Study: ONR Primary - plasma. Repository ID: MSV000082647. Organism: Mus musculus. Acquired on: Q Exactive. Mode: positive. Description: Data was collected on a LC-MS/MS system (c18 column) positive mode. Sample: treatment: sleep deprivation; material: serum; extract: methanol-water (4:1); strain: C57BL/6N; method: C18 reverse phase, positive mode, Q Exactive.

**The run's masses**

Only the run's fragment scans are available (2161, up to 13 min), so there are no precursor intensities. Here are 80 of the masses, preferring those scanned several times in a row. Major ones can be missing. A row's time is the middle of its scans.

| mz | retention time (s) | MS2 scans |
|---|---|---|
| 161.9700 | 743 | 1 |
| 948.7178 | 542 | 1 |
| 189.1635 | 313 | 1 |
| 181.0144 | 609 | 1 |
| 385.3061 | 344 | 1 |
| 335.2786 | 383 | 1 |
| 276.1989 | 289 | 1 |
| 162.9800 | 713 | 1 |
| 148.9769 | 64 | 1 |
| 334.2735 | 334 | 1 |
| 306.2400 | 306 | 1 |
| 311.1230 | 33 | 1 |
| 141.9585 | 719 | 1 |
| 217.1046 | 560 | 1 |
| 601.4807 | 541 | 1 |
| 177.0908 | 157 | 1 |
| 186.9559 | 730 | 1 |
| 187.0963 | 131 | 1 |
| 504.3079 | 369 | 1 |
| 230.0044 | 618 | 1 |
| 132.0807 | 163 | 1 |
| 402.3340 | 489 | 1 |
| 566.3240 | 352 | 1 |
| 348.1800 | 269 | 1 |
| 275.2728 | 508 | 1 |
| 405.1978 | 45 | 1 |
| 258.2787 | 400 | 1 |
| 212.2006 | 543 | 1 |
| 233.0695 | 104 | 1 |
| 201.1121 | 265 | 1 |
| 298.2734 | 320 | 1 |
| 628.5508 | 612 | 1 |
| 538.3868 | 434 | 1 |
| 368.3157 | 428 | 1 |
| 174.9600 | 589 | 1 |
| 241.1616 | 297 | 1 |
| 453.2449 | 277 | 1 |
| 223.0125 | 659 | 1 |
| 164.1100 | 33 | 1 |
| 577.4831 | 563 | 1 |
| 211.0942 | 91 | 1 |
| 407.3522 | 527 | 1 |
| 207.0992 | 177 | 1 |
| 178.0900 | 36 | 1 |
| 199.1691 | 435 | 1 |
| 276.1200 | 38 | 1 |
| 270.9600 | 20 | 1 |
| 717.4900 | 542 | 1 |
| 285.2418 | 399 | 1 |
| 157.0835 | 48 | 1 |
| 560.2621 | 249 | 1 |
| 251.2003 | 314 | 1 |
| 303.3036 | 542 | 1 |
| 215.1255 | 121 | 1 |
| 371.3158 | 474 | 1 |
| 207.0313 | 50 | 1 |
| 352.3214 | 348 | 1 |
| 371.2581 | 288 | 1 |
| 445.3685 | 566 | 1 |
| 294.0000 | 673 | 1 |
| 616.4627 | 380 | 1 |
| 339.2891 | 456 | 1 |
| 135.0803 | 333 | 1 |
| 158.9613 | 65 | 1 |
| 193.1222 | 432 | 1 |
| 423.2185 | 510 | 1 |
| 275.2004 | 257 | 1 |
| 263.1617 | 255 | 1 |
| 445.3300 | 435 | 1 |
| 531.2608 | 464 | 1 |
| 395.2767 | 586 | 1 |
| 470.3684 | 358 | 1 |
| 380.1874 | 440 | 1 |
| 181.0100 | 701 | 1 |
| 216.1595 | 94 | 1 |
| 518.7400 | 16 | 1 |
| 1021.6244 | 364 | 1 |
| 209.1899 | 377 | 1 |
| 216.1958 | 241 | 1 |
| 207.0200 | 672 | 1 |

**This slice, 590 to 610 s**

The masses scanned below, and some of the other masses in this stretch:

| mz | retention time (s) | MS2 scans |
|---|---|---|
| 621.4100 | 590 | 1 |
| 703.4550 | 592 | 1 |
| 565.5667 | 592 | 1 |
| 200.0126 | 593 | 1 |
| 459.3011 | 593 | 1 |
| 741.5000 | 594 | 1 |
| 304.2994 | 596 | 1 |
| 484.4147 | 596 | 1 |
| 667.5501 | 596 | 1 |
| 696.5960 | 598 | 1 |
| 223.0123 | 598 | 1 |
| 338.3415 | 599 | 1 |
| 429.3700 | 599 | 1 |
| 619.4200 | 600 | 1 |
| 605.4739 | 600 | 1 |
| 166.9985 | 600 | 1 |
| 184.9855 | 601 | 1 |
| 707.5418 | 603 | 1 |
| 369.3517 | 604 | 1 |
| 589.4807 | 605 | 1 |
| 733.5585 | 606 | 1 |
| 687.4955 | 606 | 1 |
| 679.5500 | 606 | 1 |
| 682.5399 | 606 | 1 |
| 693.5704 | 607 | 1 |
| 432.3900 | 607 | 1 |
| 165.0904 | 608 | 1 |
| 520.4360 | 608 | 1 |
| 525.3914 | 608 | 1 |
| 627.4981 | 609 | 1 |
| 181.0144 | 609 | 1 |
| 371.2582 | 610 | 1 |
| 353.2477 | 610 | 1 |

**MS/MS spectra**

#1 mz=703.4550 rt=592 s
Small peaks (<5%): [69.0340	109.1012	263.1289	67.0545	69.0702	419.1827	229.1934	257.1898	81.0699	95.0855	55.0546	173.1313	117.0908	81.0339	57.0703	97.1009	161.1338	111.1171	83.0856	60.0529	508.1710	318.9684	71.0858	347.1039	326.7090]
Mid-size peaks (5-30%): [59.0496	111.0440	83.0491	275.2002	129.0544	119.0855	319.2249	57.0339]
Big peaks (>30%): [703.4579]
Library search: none. No confident formula. Small ions: 129.0544 C6H9O3+, 119.0855 C9H11+, 117.0908 C6H13O2+, 111.1171 C8H15+, 111.0440 C6H7O2+, 109.1012 C8H13+, 97.1009 C7H13+, 95.0855 C7H11+, 83.0856 C6H11+, 83.0491 C5H7O+, 81.0699 C6H9+, 81.0339 C5H5O+, 71.0858 C5H11+, 69.0702 C5H9+, 69.0340 C4H5O+, 67.0545 C5H7+, 59.0496 C3H7O+, 57.0703 C4H9+, 57.0339 C3H5O+, 55.0546 C4H7+.

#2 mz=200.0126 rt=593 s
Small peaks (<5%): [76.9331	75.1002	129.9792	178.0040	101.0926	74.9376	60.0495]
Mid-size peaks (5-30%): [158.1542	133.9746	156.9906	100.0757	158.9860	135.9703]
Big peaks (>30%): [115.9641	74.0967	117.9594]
Likely inorganic or metal-containing ion. Confidence 0.80.

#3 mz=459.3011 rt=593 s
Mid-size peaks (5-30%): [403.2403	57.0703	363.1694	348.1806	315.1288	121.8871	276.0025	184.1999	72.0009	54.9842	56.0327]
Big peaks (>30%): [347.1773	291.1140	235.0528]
Ion C28H44O3P+, likely [M+H]+ of C28H43O3P; structure open. Confidence 0.88. Class: Benzene and substituted derivatives.
Chance of each structure for C28H43O3P [M+H]+: bis(2,4-ditert-butylphenyl) hydrogen phosphite, CC(C)(C)c1ccc(OP(O)Oc2ccc(C(C)(C)C)cc2C(C)(C)C)c(C(C)(C)C)c1 (30%) | bis(3,5-ditert-butylphenyl) hydrogen phosphite, CC(C)(C)c1cc(OP(O)Oc2cc(C(C)(C)C)cc(C(C)(C)C)c2)cc(C(C)(C)C)c1 (3%) | bis(3,4-ditert-butylphenyl) hydrogen phosphite, CC(C)(C)c1ccc(OP(O)Oc2ccc(C(C)(C)C)c(C(C)(C)C)c2)cc1C(C)(C)C (3%) | none of these (64%)
Peak assignments: 57.0703: C4H9+ | 291.1140: C16H20O3P+ | 347.1773: C20H28O3P+ | 403.2403: C24H36O3P+

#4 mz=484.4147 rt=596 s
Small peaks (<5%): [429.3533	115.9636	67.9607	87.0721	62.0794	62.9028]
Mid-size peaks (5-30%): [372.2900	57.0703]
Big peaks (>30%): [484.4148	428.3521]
Best ion formula, uncertain: C32H54NO2+. Confidence 0.83.
Peak assignments: 57.0703: C4H9+ | 372.2900: C24H38NO2+ | 428.3521: C28H46NO2+ | 484.4148: C32H54NO2+ precursor

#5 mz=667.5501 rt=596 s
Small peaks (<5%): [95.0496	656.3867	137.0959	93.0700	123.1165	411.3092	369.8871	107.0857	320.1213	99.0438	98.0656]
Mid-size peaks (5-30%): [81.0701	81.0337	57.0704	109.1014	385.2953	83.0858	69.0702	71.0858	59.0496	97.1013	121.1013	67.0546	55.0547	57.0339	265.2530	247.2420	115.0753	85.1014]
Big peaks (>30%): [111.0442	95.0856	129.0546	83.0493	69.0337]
Ion C40H75O7+, likely [M+H]+ of C40H74O7; structure open. Confidence 0.86.
Peak assignments: 55.0547: C4H7+ | 57.0339: C3H5O+ | 57.0704: C4H9+ | 59.0496: C3H7O+ | 67.0546: C5H7+ | 69.0337: C4H5O+ | 69.0702: C5H9+ | 71.0858: C5H11+ | 81.0337: C5H5O+ | 81.0701: C6H9+ | 83.0493: C5H7O+ | 83.0858: C6H11+ | 85.1014: C6H13+ | 93.0700: C7H9+ | 95.0496: C6H7O+ | 95.0856: C7H11+ | 97.1013: C7H13+ | 107.0857: C8H11+ | 109.1014: C8H13+ | 111.0442: C6H7O2+ | 115.0753: C6H11O2+ | 121.1013: C9H13+ | 123.1165: C9H15+ | 129.0546: C6H9O3+ | 137.0959: C9H13O+ | 247.2420: C18H31+ | 265.2530: C18H33O+ | 385.2953: C22H41O5+ | 411.3092: C24H43O5+

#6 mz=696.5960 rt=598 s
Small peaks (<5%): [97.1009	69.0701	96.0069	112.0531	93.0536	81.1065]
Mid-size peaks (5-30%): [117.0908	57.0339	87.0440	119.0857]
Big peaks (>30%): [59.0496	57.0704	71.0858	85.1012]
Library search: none. Tentative formulas, best first: C42H82NO4S+, score 0.54. Under C42H82NO4S+: assigned ions: 119.0857 C9H11+, 117.0908 C6H13O2+, 97.1009 C7H13+, 87.0440 C4H7O2+, 85.1012 C6H13+, 71.0858 C5H11+, 69.0701 C5H9+, 59.0496 C3H7O+, 57.0704 C4H9+, 57.0339 C3H5O+.

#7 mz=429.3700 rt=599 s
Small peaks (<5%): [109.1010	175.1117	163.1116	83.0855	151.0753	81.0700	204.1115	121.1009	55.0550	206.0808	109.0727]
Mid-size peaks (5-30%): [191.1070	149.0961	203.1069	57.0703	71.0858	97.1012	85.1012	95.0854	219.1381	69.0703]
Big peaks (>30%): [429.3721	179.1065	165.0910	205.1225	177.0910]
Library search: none. Tentative formulas, best first: C24H49N2O4+, score 0.19. Small ions: 163.1116 C11H15O+, 149.0961 C10H13O+, 121.1009 C9H13+, 109.1010 C8H13+, 97.1012 C7H13+, 95.0854 C7H11+, 85.1012 C6H13+, 83.0855 C6H11+, 81.0700 C6H9+, 71.0858 C5H11+, 69.0703 C5H9+, 57.0703 C4H9+.

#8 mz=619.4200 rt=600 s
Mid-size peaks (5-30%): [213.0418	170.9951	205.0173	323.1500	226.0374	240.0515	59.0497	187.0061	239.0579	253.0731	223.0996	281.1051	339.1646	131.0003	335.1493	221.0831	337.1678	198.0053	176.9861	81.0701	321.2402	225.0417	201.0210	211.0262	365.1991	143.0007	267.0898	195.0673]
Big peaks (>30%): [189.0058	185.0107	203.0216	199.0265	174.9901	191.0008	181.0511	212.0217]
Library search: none. No confident formula. Small ions: 81.0701 C6H9+, 59.0497 C3H7O+.

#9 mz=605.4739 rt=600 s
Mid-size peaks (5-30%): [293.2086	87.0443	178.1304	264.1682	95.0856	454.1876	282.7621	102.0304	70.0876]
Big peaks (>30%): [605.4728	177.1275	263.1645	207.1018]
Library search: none. No confident formula. Small ions: 95.0856 C7H11+, 87.0443 C4H7O2+.

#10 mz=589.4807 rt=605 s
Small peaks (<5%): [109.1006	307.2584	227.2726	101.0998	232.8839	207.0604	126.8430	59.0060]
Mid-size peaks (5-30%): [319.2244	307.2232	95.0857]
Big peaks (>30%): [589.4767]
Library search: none. No confident formula. Small ions: 109.1006 C8H13+, 95.0857 C7H11+.

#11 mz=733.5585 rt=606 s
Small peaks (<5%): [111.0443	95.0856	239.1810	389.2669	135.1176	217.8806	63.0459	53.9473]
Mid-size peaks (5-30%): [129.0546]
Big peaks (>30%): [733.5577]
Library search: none. No confident formula. Small ions: 129.0546 C6H9O3+, 111.0443 C6H7O2+, 95.0856 C7H11+.

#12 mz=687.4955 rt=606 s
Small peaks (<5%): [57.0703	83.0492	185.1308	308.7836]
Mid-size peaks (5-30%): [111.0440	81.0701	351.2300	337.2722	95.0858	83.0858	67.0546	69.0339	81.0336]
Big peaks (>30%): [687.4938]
Best ion formula, uncertain: C43H68NaO5+.
Peak assignments: 57.0703: C4H9+ | 67.0546: C5H7+ | 69.0339: C4H5O+ | 81.0336: C5H5O+ | 81.0701: C6H9+ | 83.0492: C5H7O+ | 83.0858: C6H11+ | 95.0858: C7H11+ | 111.0440: C6H7O2+ | 337.2722: C19H38NaO3+ | 351.2300: C22H32NaO2+ | 687.4938: C43H68NaO5+ precursor

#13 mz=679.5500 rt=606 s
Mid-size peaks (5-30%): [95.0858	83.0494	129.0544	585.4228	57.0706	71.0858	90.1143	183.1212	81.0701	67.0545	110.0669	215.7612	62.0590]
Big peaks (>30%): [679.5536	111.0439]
Best ion formula, uncertain: C41H75O7+. Confidence 0.56.
Peak assignments: 57.0706: C4H9+ | 67.0545: C5H7+ | 71.0858: C5H11+ | 81.0701: C6H9+ | 83.0494: C5H7O+ | 95.0858: C7H11+ | 111.0439: C6H7O2+ | 129.0544: C6H9O3+ | 679.5536: C41H75O7+ precursor

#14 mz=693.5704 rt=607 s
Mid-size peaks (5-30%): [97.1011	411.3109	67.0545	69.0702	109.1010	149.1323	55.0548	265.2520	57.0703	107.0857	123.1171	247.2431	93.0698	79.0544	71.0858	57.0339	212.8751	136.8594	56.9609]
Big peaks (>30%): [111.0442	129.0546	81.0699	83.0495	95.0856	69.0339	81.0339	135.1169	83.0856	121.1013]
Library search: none. No confident formula. Small ions: 149.1323 C11H17+, 135.1169 C10H15+, 129.0546 C6H9O3+, 123.1171 C9H15+, 121.1013 C9H13+, 111.0442 C6H7O2+, 109.1010 C8H13+, 107.0857 C8H11+, 97.1011 C7H13+, 95.0856 C7H11+, 93.0698 C7H9+, 83.0856 C6H11+, 83.0495 C5H7O+, 81.0699 C6H9+, 81.0339 C5H5O+, 79.0544 C6H7+, 71.0858 C5H11+, 69.0702 C5H9+, 69.0339 C4H5O+, 67.0545 C5H7+, 57.0703 C4H9+, 57.0339 C3H5O+, 55.0548 C4H7+.

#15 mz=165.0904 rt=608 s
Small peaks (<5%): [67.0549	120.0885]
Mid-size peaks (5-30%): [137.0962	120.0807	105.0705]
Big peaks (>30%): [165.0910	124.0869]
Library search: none. No confident formula. Mass differences fit CO to 137.0962. Small ions: 137.0962 C9H13O+, 124.0869 C6H10N3+, 120.0807 C8H10N+. Possible markers: 120.0807 (phenylalanine immonium).

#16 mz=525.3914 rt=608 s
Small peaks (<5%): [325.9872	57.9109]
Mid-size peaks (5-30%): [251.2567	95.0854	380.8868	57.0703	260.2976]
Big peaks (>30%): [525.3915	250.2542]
The ion is C32H54NaO4+. This ion alone may not settle the call.

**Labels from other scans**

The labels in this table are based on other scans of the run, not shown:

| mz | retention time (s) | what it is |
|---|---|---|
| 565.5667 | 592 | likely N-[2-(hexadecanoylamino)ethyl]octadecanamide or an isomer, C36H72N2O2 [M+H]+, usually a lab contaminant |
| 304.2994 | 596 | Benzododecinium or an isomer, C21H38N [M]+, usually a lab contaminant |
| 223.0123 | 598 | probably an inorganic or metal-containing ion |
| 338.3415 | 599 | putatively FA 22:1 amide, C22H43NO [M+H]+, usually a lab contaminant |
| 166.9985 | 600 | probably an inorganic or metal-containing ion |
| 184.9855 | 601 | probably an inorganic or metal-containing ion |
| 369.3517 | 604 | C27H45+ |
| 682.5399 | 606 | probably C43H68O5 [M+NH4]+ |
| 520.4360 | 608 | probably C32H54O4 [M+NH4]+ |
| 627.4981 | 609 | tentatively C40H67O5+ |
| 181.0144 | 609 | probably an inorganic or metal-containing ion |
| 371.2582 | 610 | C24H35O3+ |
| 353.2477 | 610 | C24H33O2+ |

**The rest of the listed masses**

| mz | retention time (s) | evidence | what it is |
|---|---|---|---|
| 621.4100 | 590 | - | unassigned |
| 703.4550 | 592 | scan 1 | unassigned |
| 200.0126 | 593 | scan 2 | probably an inorganic or metal-containing ion |
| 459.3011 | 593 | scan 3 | probably C28H43O3P [M+H]+ |
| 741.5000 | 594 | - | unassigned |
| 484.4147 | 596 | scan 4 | tentatively C32H54NO2+ |
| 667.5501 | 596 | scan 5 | probably C40H74O7 [M+H]+ |
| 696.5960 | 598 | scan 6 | unassigned |
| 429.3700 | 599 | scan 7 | unassigned |
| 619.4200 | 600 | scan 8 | unassigned |
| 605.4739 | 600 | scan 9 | unassigned |
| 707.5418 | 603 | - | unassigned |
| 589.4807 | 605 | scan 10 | unassigned |
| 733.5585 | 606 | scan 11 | unassigned |
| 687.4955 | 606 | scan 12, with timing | probably [M+Na]+ of the molecule that gives 682.5399 (C43H68O5) |
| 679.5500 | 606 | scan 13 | tentatively C41H75O7+ |
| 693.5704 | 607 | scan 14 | unassigned |
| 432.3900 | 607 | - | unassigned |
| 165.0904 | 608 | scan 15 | unassigned |
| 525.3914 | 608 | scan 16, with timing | probably [M+Na]+ of the molecule that gives 520.4360 (C32H54O4) |

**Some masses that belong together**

- At 606 s, 2 masses probably come from one molecule, C43H68O5: 682.5399 [M+NH4]+ and 687.4955 [M+Na]+.
- At 608 s, 2 masses probably come from one molecule, C32H54O4: 520.4360 [M+NH4]+ and 525.3914 [M+Na]+.